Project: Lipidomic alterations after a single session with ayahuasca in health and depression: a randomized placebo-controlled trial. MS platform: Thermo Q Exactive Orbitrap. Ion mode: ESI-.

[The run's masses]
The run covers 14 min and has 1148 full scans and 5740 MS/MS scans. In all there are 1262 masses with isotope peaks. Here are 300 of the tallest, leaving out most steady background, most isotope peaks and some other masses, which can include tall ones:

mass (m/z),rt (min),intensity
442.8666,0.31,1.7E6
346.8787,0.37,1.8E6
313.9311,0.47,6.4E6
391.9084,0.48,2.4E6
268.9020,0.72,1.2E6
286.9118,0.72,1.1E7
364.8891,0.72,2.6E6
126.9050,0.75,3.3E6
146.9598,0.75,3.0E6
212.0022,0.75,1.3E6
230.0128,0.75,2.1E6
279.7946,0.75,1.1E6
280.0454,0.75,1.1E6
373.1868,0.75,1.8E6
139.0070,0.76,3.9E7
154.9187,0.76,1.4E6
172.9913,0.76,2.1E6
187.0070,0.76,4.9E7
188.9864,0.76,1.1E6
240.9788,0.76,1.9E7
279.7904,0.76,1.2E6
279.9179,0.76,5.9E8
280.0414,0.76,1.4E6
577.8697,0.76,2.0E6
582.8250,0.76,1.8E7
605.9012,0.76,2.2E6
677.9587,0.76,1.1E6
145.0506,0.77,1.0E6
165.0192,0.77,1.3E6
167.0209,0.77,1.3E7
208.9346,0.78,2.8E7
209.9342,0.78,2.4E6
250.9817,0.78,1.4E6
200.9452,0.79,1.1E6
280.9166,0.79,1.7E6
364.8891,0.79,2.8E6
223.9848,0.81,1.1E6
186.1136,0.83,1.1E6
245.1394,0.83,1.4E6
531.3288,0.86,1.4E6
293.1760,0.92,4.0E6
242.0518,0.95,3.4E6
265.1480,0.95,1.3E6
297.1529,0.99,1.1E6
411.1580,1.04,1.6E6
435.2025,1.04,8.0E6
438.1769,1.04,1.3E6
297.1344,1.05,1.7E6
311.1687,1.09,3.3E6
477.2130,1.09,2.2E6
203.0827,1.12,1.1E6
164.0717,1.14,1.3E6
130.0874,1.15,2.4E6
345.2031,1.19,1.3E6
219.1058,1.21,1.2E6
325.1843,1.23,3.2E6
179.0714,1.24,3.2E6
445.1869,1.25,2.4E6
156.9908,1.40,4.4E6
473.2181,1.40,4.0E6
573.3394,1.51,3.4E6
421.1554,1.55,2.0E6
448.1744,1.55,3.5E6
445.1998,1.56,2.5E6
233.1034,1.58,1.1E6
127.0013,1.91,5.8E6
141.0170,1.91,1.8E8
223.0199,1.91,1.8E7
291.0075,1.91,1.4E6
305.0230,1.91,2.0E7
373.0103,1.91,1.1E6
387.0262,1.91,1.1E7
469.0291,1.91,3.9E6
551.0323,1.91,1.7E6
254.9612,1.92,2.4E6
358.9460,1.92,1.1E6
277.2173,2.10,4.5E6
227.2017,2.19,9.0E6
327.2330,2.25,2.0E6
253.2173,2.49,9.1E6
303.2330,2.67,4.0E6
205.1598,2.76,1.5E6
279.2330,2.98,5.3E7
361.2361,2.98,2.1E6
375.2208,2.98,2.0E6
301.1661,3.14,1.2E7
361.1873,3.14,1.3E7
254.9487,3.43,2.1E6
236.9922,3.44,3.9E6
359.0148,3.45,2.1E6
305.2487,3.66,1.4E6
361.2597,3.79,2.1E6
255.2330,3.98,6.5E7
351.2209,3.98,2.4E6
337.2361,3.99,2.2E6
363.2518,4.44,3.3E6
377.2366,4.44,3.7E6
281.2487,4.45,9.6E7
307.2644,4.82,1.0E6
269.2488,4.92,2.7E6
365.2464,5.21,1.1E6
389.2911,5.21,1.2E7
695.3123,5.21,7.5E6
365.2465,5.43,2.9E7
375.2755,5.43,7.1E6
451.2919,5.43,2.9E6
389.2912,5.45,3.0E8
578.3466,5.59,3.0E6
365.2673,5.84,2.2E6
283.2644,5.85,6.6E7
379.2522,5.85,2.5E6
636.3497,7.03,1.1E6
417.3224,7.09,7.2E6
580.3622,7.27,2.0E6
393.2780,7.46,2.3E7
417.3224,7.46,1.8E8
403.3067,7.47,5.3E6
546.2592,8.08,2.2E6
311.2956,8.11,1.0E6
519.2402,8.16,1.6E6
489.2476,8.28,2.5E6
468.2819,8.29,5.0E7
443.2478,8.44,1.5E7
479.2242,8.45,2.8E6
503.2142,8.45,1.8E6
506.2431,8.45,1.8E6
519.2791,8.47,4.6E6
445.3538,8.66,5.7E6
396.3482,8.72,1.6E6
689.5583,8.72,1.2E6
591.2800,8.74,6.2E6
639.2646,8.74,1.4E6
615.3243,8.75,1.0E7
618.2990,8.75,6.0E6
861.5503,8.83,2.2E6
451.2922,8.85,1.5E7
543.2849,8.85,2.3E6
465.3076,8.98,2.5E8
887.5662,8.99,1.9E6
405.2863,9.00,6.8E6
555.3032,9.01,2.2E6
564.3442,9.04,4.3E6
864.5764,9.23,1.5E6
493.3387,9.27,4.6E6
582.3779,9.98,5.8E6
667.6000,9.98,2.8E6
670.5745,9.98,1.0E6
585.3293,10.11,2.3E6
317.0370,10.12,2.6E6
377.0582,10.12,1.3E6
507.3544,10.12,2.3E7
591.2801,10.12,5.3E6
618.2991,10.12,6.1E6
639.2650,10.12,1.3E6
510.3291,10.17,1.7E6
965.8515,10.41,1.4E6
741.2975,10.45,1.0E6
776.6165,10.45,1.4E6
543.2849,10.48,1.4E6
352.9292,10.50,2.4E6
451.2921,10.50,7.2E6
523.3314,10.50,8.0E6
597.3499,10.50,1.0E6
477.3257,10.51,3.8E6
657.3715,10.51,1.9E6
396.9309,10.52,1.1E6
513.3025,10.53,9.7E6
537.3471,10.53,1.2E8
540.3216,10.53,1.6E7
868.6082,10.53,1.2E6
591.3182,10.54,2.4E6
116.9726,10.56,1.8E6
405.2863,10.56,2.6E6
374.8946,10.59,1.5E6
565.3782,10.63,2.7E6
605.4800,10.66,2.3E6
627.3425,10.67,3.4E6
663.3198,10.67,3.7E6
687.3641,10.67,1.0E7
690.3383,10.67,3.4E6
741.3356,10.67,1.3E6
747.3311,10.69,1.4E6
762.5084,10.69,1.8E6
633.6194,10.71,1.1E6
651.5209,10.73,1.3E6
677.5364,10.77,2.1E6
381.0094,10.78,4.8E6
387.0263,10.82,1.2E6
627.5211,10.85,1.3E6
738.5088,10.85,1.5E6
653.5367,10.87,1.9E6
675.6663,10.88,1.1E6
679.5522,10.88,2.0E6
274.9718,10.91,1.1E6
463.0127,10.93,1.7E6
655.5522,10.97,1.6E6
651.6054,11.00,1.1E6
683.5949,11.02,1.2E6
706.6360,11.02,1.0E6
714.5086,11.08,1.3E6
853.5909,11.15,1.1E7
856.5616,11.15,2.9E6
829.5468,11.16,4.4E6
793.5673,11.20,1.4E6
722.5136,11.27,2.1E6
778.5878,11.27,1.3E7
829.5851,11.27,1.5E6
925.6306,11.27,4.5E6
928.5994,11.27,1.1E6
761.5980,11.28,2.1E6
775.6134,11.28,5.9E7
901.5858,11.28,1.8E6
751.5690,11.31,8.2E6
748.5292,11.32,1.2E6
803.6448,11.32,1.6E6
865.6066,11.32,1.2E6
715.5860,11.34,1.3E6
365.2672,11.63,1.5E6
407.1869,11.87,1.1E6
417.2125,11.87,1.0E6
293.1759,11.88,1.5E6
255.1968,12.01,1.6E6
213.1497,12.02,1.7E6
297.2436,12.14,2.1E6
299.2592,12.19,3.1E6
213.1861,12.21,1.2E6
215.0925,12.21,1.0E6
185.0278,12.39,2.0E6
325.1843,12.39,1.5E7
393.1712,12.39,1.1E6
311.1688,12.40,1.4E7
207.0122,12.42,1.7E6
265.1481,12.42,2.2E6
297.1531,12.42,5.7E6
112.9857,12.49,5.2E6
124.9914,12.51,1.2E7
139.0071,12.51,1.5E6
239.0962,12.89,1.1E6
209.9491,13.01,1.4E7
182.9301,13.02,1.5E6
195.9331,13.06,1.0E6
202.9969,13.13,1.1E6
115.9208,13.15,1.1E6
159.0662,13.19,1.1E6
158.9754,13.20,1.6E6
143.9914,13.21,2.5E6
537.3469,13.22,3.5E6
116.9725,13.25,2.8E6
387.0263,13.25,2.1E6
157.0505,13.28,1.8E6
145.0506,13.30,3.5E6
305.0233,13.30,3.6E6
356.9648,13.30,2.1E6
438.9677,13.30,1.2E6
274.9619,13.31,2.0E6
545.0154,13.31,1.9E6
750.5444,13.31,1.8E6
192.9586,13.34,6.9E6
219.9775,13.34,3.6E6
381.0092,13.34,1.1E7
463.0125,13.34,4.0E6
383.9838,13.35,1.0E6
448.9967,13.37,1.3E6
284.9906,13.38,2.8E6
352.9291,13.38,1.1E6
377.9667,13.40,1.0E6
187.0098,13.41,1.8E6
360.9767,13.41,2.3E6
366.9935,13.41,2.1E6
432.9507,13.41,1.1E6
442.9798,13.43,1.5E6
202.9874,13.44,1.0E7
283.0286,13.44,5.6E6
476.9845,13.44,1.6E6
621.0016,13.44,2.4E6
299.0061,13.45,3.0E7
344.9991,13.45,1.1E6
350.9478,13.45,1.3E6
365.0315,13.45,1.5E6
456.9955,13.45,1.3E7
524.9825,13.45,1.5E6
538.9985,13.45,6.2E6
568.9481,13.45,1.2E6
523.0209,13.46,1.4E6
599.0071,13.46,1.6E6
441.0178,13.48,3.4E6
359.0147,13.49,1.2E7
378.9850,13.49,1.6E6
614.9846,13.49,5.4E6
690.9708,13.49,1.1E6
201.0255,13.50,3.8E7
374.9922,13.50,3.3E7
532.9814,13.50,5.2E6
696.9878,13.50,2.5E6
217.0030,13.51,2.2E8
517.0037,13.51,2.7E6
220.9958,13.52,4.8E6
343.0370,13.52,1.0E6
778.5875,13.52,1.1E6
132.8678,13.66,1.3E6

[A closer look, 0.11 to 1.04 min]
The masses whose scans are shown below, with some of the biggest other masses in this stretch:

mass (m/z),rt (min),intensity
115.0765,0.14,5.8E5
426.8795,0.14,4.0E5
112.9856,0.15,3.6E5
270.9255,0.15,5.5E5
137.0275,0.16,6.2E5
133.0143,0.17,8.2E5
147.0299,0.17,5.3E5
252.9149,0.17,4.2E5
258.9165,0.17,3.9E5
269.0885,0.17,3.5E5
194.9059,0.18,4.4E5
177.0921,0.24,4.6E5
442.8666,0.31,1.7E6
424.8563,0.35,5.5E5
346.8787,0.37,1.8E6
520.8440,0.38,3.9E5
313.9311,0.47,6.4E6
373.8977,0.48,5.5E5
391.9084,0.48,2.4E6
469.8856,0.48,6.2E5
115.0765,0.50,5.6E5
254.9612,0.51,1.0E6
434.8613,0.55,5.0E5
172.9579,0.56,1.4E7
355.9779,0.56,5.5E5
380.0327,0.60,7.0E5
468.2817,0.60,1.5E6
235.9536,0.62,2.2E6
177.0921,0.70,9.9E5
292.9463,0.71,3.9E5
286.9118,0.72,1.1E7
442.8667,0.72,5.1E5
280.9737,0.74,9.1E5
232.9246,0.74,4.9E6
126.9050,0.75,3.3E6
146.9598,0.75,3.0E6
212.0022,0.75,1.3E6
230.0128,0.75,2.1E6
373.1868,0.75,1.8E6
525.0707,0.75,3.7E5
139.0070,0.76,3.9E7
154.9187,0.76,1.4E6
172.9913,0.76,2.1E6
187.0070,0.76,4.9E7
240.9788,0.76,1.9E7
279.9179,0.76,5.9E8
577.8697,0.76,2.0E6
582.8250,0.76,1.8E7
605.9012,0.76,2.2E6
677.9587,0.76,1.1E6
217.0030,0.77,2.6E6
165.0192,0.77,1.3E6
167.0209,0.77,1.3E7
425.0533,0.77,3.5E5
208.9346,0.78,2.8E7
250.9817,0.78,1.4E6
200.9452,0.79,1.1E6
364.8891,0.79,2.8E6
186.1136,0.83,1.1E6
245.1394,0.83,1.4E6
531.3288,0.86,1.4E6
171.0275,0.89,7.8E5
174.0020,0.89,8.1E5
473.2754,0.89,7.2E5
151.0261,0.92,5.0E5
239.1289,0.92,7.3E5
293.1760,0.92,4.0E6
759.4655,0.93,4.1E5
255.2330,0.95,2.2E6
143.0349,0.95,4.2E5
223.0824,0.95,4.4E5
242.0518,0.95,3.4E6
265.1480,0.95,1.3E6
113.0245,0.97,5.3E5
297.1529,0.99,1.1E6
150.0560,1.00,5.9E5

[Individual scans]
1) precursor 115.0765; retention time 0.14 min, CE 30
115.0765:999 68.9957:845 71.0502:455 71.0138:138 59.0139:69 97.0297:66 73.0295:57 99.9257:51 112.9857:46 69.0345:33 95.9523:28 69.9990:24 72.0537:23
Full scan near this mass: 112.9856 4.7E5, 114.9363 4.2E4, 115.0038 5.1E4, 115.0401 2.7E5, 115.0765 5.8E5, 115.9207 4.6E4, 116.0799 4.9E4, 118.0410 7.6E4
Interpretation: C6H11O2-; most likely C6H12O2 as [M-H]-. No structure assigned.

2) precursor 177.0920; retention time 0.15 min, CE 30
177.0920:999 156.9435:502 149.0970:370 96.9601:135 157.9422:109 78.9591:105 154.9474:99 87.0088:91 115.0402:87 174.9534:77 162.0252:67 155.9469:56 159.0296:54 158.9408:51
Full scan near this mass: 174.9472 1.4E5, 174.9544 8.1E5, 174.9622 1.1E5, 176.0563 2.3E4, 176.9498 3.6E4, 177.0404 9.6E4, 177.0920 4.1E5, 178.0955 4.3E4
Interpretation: C11H13O2-; most likely C11H14O2 as [M-H]-. No structure assigned.

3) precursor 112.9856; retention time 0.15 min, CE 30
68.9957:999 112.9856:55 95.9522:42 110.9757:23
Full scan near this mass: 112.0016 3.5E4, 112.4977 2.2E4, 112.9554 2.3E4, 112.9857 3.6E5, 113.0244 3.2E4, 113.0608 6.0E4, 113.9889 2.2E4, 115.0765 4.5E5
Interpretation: [M-H]- of C2HF3O2; best candidate, uncertain: Trifluoroacetic acid, O=C(O)C(F)(F)F. Likely class: Carboxylic acids and derivatives.
Peak assignments:
112.9856 C2F3O2- precursor
68.9957 CF3-
Possible structures for C2HF3O2 [M-H]- (probability):
Trifluoroacetic acid, O=C(O)C(F)(F)F: 0.69
other: 0.31

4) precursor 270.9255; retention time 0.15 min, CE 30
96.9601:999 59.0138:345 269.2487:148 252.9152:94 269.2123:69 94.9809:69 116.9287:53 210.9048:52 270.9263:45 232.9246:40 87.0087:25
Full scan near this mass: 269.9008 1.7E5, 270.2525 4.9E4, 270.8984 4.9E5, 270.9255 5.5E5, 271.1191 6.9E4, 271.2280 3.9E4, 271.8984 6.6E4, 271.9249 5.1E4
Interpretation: Reads as inorganic or metal-containing ion. The spectrum may be mixed.

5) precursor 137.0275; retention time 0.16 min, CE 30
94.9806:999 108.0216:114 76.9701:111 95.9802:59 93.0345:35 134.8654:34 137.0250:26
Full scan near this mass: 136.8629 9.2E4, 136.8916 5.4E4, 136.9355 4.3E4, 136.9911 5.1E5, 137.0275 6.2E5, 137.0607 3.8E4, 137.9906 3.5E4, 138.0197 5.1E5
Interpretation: Losses from the precursor: C3H6 to 94.9806. Formula candidates: C4H9O3S-, score 0.48. The spectrum may be mixed.

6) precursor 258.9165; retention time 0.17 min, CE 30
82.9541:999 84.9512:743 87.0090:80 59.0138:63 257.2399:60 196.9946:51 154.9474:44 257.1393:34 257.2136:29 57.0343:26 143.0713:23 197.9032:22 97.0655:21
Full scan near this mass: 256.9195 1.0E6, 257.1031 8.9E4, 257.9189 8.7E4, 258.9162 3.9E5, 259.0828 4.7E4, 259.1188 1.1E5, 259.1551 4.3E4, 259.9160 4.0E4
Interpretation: Not annotated.

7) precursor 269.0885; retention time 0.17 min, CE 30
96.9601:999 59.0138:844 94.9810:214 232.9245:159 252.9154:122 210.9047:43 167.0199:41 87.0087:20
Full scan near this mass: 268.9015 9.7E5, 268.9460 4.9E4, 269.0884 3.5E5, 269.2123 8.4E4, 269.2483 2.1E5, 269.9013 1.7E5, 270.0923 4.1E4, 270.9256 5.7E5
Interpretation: Formula candidates: C10H21O4S2-, score 0.61. If right, neutral C10H22O4S2, [M-H]-. Assuming C10H21O4S2-: assigned product ions: 167.0199 C5H11O2S2-, 96.9601 HO4S-, 94.9810 CH3O3S-, 59.0138 C2H3O2-. The spectrum may be mixed.

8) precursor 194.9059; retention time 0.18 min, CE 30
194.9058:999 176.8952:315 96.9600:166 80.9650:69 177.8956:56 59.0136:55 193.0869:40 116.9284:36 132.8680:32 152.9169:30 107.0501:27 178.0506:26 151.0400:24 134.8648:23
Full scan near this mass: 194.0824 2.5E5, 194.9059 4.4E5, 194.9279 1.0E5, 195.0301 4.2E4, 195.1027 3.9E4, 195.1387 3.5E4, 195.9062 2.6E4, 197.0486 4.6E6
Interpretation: Reads as inorganic or metal-containing ion.

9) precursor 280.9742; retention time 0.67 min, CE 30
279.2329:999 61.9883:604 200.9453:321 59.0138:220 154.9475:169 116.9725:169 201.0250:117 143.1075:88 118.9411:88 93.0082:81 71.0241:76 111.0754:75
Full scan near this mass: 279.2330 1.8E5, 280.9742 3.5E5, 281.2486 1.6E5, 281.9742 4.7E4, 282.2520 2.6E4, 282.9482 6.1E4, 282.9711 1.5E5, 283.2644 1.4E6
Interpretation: Reads as inorganic or metal-containing ion. A better scan would help confirm this.

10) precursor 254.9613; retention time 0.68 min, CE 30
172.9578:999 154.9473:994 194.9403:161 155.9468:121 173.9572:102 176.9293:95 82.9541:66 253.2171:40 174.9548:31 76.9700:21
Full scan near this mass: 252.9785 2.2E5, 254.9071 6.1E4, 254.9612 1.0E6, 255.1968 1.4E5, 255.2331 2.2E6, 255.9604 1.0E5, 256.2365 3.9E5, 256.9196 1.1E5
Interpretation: Reads as inorganic or metal-containing ion. The spectrum may be mixed.

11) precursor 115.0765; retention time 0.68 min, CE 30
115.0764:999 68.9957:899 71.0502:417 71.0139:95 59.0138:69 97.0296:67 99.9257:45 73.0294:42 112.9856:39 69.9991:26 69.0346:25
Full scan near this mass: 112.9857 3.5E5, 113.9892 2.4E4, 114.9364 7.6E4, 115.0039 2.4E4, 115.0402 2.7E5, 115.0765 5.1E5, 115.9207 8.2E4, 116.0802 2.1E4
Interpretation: C6H11O2-; most likely C6H12O2 as [M-H]-. No structure assigned.

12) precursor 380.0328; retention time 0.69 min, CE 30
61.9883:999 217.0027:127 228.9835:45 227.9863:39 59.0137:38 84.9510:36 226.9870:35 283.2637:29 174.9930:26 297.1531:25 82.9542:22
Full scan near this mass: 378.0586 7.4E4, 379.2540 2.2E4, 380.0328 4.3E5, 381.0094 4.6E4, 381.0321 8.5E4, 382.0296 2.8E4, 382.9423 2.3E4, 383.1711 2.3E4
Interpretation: Unassigned.

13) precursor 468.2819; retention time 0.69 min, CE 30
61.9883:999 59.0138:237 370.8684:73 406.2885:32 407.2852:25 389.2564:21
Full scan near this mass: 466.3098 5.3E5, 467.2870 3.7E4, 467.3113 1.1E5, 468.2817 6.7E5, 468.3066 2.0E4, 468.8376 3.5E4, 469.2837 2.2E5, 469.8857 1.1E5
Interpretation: Low-mass fragments fit 59.0138 C2H3O2-. Formula candidates: C21H42NO10-, score 0.78.

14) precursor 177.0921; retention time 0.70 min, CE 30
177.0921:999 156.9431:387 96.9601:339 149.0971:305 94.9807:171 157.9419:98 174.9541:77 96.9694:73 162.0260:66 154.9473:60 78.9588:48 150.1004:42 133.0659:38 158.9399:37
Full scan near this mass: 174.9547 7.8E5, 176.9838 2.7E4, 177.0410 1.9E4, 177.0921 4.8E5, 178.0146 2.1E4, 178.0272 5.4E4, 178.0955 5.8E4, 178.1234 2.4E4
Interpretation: C11H13O2-; most likely C11H14O2 as [M-H]-. No structure assigned.

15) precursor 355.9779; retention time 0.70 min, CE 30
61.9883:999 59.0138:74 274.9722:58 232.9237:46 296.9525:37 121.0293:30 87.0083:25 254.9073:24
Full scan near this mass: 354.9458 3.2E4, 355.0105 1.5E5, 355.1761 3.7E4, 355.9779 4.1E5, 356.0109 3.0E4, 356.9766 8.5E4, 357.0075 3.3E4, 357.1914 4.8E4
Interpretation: Low-mass fragments fit 59.0138 C2H3O2-. Formula candidates: C13H11BrNO6-, score 0.57.

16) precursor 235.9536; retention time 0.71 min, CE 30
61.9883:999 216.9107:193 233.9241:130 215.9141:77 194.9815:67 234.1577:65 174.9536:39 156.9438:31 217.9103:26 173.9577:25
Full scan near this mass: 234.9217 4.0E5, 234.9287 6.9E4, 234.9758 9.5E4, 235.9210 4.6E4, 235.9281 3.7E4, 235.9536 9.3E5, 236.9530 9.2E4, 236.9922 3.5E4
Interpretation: Reads as inorganic or metal-containing ion.

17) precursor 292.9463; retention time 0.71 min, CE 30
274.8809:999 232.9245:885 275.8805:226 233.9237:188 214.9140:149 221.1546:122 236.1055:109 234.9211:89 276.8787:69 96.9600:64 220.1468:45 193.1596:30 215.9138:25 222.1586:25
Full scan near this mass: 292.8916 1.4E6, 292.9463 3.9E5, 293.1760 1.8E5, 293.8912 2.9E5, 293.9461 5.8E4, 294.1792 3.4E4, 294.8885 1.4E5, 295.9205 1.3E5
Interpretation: Reads as inorganic or metal-containing ion. The spectrum may be mixed.

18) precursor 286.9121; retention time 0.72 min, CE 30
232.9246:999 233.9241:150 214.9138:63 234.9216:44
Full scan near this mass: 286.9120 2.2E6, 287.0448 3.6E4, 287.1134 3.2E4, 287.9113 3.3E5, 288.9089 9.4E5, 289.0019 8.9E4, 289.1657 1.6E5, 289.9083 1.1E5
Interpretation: Reads as inorganic or metal-containing ion.

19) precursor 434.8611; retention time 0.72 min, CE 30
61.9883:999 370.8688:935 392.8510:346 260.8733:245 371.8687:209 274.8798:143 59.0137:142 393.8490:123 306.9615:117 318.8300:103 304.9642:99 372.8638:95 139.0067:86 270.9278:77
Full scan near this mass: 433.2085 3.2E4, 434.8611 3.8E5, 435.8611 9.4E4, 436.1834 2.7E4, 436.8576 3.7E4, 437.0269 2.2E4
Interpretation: Reads as inorganic or metal-containing ion.

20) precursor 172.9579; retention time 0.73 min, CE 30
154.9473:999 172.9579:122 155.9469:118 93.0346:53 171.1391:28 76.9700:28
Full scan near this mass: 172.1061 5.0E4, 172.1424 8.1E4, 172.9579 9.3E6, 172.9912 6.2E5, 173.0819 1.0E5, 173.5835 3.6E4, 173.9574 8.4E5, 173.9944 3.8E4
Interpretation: Losses from the precursor: H2O to 154.9473. Formula candidates: C5H2ClN2OS-, score 0.38.

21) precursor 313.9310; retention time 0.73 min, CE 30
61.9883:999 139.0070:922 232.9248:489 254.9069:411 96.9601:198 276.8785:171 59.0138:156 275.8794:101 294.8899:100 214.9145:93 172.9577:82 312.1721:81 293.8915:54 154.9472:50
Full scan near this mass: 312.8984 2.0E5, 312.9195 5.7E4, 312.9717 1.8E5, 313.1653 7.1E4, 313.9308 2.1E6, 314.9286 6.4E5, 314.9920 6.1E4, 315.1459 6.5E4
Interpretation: Reads as inorganic or metal-containing ion. A better scan would help confirm this.

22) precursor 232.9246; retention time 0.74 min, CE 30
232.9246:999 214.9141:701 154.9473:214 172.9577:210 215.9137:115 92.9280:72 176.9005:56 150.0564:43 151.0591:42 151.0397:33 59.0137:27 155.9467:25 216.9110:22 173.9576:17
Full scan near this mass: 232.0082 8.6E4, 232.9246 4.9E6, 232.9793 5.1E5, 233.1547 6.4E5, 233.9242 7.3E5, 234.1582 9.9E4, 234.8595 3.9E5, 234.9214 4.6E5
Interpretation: Reads as inorganic or metal-containing ion.

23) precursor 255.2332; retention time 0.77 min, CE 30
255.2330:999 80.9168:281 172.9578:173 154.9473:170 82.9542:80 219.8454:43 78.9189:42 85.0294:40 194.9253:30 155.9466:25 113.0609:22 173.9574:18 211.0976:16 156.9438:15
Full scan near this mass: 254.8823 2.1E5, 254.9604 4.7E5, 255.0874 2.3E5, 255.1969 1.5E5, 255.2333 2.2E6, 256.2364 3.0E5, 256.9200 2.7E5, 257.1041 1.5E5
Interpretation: C16H31O2-; most likely C16H32O2 as [M-H]-. No structure assigned.

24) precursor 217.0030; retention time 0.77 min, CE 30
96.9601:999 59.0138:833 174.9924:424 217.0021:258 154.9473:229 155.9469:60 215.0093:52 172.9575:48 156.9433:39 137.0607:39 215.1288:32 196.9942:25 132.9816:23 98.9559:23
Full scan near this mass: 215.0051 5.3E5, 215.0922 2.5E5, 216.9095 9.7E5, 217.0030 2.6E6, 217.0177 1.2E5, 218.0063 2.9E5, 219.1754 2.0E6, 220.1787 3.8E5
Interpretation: Losses from the precursor: C2H2O to 174.9924. Low-mass fragments fit 59.0138 C2H3O2-.

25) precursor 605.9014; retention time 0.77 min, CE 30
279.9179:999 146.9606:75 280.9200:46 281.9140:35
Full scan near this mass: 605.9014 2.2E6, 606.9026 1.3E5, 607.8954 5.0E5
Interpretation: Reads as inorganic or metal-containing ion.

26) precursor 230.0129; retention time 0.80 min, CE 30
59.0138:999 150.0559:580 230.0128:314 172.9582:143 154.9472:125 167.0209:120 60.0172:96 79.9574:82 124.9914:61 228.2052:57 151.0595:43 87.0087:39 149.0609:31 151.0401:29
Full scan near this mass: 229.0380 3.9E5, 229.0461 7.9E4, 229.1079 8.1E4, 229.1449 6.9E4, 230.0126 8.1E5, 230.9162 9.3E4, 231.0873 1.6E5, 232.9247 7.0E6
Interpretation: C8H8NO5S-; most likely C8H9NO5S as [M-H]-. No structure assigned.
Peak assignments:
230.0128 C8H8NO5S- precursor
150.0559 C8H8NO2-
124.9914 C2H5O4S-
59.0138 C2H3O2-
Possible structures for C8H9NO5S [M-H]- (probability):
Paracetamol sulfate, CC(=O)Nc1ccc(OS(=O)(=O)O)cc1: 0.21
Benzeneacetamide-4-O-sulphate, NC(=O)Cc1ccc(OS(=O)(=O)O)cc1: 0.11
3-acetamido-5-hydroxybenzenesulfonic acid, CC(=O)Nc1cc(O)cc(S(=O)(=O)O)c1: 0.07
other: 0.61

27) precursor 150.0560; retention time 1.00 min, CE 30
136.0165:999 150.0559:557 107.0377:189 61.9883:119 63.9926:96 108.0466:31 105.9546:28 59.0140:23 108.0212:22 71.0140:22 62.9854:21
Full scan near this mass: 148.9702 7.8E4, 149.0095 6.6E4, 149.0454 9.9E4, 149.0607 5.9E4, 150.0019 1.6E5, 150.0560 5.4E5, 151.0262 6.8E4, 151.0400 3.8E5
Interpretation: Ion formula C8H8NO2-; adduct and structure open. Much of the strong signal is not assigned to this ion.

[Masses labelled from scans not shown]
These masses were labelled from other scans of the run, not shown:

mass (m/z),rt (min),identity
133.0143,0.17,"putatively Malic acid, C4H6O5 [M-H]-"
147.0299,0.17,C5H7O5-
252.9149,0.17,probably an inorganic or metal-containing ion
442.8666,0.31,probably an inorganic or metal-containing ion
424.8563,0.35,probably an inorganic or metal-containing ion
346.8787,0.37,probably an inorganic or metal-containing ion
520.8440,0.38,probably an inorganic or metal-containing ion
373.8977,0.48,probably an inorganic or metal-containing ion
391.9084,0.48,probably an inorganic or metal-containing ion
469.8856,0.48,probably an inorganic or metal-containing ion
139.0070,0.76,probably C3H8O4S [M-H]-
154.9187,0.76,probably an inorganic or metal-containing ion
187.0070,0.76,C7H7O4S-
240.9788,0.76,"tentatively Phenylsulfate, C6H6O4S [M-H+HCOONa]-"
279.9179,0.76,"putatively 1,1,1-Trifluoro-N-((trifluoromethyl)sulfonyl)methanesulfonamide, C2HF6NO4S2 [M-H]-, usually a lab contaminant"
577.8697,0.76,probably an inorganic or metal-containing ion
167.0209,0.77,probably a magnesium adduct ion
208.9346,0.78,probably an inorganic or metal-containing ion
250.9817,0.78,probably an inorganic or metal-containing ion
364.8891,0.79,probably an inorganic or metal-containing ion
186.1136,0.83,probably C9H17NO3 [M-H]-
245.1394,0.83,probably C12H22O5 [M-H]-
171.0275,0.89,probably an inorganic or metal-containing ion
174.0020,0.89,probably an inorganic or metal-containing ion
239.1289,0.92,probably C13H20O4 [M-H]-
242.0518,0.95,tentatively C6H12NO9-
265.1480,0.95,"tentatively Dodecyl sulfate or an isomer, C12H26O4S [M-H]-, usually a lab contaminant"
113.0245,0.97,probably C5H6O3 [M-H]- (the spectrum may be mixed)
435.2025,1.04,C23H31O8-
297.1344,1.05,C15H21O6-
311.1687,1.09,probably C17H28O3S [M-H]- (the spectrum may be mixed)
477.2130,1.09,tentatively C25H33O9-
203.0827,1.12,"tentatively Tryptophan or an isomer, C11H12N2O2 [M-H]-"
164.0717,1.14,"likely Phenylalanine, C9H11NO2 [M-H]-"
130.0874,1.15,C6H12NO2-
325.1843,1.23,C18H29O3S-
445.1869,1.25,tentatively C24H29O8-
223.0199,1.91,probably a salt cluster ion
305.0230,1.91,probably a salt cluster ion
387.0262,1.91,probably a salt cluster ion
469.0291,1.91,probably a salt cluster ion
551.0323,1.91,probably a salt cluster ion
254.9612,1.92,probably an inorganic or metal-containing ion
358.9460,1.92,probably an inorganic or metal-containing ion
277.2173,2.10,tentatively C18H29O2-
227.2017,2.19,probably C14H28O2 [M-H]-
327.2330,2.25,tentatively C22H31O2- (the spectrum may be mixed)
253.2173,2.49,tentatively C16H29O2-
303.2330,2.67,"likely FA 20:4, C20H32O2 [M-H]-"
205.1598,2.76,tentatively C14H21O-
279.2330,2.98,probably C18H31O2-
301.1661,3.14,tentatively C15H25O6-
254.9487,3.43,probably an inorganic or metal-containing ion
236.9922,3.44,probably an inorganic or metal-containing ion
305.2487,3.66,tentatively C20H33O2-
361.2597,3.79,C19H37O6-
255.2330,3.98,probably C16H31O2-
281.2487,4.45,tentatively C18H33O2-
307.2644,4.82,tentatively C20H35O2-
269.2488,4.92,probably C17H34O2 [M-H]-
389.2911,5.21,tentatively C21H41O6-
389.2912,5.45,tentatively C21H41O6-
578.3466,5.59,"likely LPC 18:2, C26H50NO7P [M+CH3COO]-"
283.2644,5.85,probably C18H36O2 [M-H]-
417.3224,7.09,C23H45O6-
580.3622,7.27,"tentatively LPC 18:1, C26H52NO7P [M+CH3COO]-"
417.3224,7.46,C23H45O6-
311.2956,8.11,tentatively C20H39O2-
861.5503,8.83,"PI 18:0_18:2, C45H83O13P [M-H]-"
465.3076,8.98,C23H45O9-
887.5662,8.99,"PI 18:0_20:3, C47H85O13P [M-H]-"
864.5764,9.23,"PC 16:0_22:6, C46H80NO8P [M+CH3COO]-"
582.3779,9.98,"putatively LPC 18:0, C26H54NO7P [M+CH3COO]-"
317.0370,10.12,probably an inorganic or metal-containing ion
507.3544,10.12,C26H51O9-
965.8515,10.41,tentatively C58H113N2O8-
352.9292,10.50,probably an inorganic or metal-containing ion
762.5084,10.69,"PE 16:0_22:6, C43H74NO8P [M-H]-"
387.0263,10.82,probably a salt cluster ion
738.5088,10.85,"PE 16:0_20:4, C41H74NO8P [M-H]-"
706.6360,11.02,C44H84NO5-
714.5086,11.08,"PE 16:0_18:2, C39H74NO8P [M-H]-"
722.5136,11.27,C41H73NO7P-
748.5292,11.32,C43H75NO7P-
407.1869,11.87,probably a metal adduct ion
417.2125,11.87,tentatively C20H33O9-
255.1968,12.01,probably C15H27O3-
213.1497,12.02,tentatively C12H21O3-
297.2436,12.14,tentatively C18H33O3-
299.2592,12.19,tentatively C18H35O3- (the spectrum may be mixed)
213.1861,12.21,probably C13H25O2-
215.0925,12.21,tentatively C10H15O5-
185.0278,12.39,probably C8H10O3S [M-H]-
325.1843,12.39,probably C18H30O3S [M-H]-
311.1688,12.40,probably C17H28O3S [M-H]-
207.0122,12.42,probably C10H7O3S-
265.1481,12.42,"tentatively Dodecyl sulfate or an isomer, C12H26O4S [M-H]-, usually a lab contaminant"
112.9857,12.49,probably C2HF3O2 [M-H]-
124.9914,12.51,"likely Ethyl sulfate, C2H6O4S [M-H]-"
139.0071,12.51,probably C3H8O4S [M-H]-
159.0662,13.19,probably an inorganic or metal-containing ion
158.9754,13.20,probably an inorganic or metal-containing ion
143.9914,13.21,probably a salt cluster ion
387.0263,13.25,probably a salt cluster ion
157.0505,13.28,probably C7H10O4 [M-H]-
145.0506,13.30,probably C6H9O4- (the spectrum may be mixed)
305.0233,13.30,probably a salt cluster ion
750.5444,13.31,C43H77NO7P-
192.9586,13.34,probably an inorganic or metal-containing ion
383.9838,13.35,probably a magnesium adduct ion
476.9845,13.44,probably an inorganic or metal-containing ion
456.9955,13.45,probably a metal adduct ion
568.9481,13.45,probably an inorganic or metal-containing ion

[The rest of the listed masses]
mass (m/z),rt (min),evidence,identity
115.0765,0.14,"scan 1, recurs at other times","probably C6H12O2 [M-H]- (perhaps background, or a peak's tail)"
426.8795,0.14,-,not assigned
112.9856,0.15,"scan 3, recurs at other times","tentatively Trifluoroacetic acid, C2HF3O2 [M-H]-, usually a lab contaminant (perhaps background, or a peak's tail)"
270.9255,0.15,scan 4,probably an inorganic or metal-containing ion
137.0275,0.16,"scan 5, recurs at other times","not assigned (perhaps background, or a peak's tail)"
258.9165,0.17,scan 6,not assigned
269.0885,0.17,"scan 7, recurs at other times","not assigned (perhaps background, or a peak's tail)"
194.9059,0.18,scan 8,probably an inorganic or metal-containing ion
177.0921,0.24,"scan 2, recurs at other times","probably C11H14O2 [M-H]- (perhaps background, or a peak's tail)"
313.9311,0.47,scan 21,probably an inorganic or metal-containing ion
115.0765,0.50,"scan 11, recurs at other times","probably C6H12O2 [M-H]- (perhaps background, or a peak's tail)"
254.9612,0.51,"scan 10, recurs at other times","probably an inorganic or metal-containing ion (perhaps background, or a peak's tail)"
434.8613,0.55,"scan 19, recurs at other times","probably an inorganic or metal-containing ion (perhaps background, or a peak's tail)"
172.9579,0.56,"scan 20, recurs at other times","not assigned (perhaps background, or a peak's tail)"
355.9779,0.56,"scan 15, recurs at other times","not assigned (perhaps background, or a peak's tail)"
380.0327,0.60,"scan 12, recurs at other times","not assigned (perhaps background, or a peak's tail)"
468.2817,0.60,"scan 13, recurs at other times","not assigned (perhaps background, or a peak's tail)"
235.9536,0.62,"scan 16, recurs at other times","probably an inorganic or metal-containing ion (perhaps background, or a peak's tail)"
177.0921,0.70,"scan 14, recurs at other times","probably C11H14O2 [M-H]- (perhaps background, or a peak's tail)"
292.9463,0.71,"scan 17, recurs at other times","probably an inorganic or metal-containing ion (perhaps background, or a peak's tail)"
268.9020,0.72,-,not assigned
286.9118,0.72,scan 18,probably an inorganic or metal-containing ion
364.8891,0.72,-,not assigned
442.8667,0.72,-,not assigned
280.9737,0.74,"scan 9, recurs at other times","probably an inorganic or metal-containing ion (perhaps background, or a peak's tail)"
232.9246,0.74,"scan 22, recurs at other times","probably an inorganic or metal-containing ion (perhaps background, or a peak's tail)"
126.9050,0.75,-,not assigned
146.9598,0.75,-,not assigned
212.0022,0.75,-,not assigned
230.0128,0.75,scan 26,probably C8H9NO5S [M-H]-
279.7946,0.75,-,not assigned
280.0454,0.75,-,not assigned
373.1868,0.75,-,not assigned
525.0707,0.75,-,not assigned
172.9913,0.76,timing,probably [M-H]- of the molecule that gives 240.9788 (tentatively Phenylsulfate)
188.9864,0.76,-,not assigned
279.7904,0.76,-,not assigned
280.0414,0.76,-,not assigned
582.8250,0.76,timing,"probably [2M+Na-2H]- of the molecule that gives 279.9179 (C2HF6NO4S2), usually a lab contaminant"
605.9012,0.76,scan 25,probably an inorganic or metal-containing ion
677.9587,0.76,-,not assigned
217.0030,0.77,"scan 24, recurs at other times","not assigned (perhaps background, or a peak's tail)"
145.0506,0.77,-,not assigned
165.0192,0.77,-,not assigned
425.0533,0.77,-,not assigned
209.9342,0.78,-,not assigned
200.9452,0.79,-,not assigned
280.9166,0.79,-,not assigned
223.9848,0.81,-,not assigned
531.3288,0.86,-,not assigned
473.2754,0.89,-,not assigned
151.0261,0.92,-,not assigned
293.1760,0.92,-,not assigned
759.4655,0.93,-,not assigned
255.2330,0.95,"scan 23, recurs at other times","probably C16H32O2 [M-H]- (perhaps background, or a peak's tail)"
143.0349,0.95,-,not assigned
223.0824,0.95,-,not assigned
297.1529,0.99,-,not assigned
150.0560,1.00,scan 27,probably C8H8NO2- (the spectrum may be mixed)
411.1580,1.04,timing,probably [M+Cl]- of the molecule that gives 435.2025 (C21H28O6)
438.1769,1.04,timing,probably [M+NO3]- of the molecule that gives 435.2025 (C21H28O6)
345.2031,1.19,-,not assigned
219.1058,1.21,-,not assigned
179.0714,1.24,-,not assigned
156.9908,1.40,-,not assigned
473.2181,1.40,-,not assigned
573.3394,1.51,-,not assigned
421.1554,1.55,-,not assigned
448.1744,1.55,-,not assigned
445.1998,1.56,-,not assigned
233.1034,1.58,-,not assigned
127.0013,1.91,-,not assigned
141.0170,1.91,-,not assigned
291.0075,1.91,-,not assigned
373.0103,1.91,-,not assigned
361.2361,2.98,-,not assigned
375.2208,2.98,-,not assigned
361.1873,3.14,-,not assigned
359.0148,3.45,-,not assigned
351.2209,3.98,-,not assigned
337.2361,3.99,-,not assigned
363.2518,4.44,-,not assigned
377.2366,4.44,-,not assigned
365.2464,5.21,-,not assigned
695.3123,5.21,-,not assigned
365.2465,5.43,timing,probably [M+Cl]- of the molecule that gives 389.2912 (tentatively C19H38O4)
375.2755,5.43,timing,probably [M+HCOO]- of the molecule that gives 389.2912 (tentatively C19H38O4)
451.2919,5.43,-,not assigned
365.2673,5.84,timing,probably [M-H+CH3COONa]- of the molecule that gives 283.2644 (C18H36O2)
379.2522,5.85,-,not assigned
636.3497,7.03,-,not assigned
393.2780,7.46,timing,probably [M+Cl]- of the molecule that gives 417.3224 (C21H42O4)
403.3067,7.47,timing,probably [M+HCOO]- of the molecule that gives 417.3224 (C21H42O4)
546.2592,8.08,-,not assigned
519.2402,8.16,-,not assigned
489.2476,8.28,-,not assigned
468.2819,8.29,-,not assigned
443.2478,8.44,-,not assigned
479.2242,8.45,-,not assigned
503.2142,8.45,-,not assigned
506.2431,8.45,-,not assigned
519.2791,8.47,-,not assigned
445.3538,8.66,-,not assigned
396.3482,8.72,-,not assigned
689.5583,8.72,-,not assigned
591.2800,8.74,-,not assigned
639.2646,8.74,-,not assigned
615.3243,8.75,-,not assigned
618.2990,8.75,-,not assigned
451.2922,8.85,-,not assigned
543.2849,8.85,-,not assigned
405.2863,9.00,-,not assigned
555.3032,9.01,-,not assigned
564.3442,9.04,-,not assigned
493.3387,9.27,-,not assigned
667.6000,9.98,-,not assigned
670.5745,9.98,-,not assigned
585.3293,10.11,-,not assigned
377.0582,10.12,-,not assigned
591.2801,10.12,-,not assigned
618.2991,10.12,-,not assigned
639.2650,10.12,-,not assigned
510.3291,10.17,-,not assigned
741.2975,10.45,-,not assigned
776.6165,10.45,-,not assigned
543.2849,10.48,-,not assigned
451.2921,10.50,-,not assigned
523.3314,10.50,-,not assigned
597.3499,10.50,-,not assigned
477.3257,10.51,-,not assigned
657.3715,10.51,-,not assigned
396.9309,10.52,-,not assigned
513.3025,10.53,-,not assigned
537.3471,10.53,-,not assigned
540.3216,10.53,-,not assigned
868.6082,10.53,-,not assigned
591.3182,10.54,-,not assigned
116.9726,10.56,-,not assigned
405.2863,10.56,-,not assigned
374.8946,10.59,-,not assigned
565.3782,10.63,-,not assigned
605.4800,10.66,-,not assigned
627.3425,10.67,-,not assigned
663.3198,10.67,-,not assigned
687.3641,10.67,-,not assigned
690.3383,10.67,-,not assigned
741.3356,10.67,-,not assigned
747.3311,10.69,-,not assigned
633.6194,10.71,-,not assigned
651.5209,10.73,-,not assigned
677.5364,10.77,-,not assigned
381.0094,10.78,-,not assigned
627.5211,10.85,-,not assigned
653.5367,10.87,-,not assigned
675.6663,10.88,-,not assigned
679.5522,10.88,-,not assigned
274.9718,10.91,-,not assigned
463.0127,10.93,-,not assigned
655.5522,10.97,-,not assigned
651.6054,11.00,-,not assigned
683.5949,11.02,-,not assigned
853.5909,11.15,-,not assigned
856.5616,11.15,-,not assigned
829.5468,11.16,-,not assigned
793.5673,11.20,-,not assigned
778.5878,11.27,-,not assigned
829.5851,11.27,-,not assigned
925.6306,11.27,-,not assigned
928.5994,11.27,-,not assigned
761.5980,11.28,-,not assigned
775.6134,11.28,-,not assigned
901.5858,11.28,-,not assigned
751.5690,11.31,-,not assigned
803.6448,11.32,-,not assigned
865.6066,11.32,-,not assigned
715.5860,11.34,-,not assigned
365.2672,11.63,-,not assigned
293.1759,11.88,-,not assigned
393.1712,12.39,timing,probably [M-H+HCOONa]- of the molecule that gives 325.1843 (C18H30O3S)
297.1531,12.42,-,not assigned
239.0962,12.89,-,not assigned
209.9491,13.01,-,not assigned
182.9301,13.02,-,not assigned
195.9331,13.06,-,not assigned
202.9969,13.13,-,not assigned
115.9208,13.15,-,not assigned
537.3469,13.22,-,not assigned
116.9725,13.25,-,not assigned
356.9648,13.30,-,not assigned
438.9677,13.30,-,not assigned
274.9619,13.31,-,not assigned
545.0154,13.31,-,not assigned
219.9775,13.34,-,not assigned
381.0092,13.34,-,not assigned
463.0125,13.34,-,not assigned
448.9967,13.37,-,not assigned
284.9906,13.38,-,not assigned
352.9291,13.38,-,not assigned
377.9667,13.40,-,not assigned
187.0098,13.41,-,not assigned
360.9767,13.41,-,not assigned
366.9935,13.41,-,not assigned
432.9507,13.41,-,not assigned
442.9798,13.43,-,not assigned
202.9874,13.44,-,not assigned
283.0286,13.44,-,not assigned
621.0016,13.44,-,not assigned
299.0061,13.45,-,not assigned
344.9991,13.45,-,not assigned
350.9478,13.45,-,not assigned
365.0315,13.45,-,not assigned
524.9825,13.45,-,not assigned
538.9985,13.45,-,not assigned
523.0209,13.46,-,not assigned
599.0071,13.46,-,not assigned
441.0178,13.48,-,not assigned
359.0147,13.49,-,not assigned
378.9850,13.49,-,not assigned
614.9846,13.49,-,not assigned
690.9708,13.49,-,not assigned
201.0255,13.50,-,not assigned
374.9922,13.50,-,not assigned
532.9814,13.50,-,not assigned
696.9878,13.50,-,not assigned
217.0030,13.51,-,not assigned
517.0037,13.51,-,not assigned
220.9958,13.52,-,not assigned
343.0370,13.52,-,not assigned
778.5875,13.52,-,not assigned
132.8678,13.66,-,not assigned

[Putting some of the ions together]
- At 0.76 min, 2 masses probably come from one molecule, putatively 1,1,1-Trifluoro-N-((trifluoromethyl)sulfonyl)methanesulfonamide (C2HF6NO4S2), usually a lab contaminant: 279.9179 [M-H]- and 582.8250 [2M+Na-2H]-.
- At 0.76 min, 2 masses probably come from one molecule, tentatively Phenylsulfate (C6H6O4S): 240.9788 [M-H+HCOONa]- and 172.9913 [M-H]-.
- At 1.04 min, 3 masses probably come from one molecule, C21H28O6: 435.2025 [M+CH3COO]-, 411.1580 [M+Cl]- and 438.1769 [M+NO3]-.
- At 5.45 min, 3 masses probably come from one molecule, C19H38O4: 389.2912 [M+CH3COO]-, 375.2755 [M+HCOO]- and 365.2465 [M+Cl]-.
- At 5.85 min, 2 masses probably come from one molecule, C18H36O2: 283.2644 [M-H]- and 365.2673 [M-H+CH3COONa]-.
- At 7.46 min, 3 masses probably come from one molecule, C21H42O4: 417.3224 [M+CH3COO]-, 403.3067 [M+HCOO]- and 393.2780 [M+Cl]-.
- At 12.39 min, 2 masses probably come from one molecule, C18H30O3S: 325.1843 [M-H]- and 393.1712 [M-H+HCOONa]-.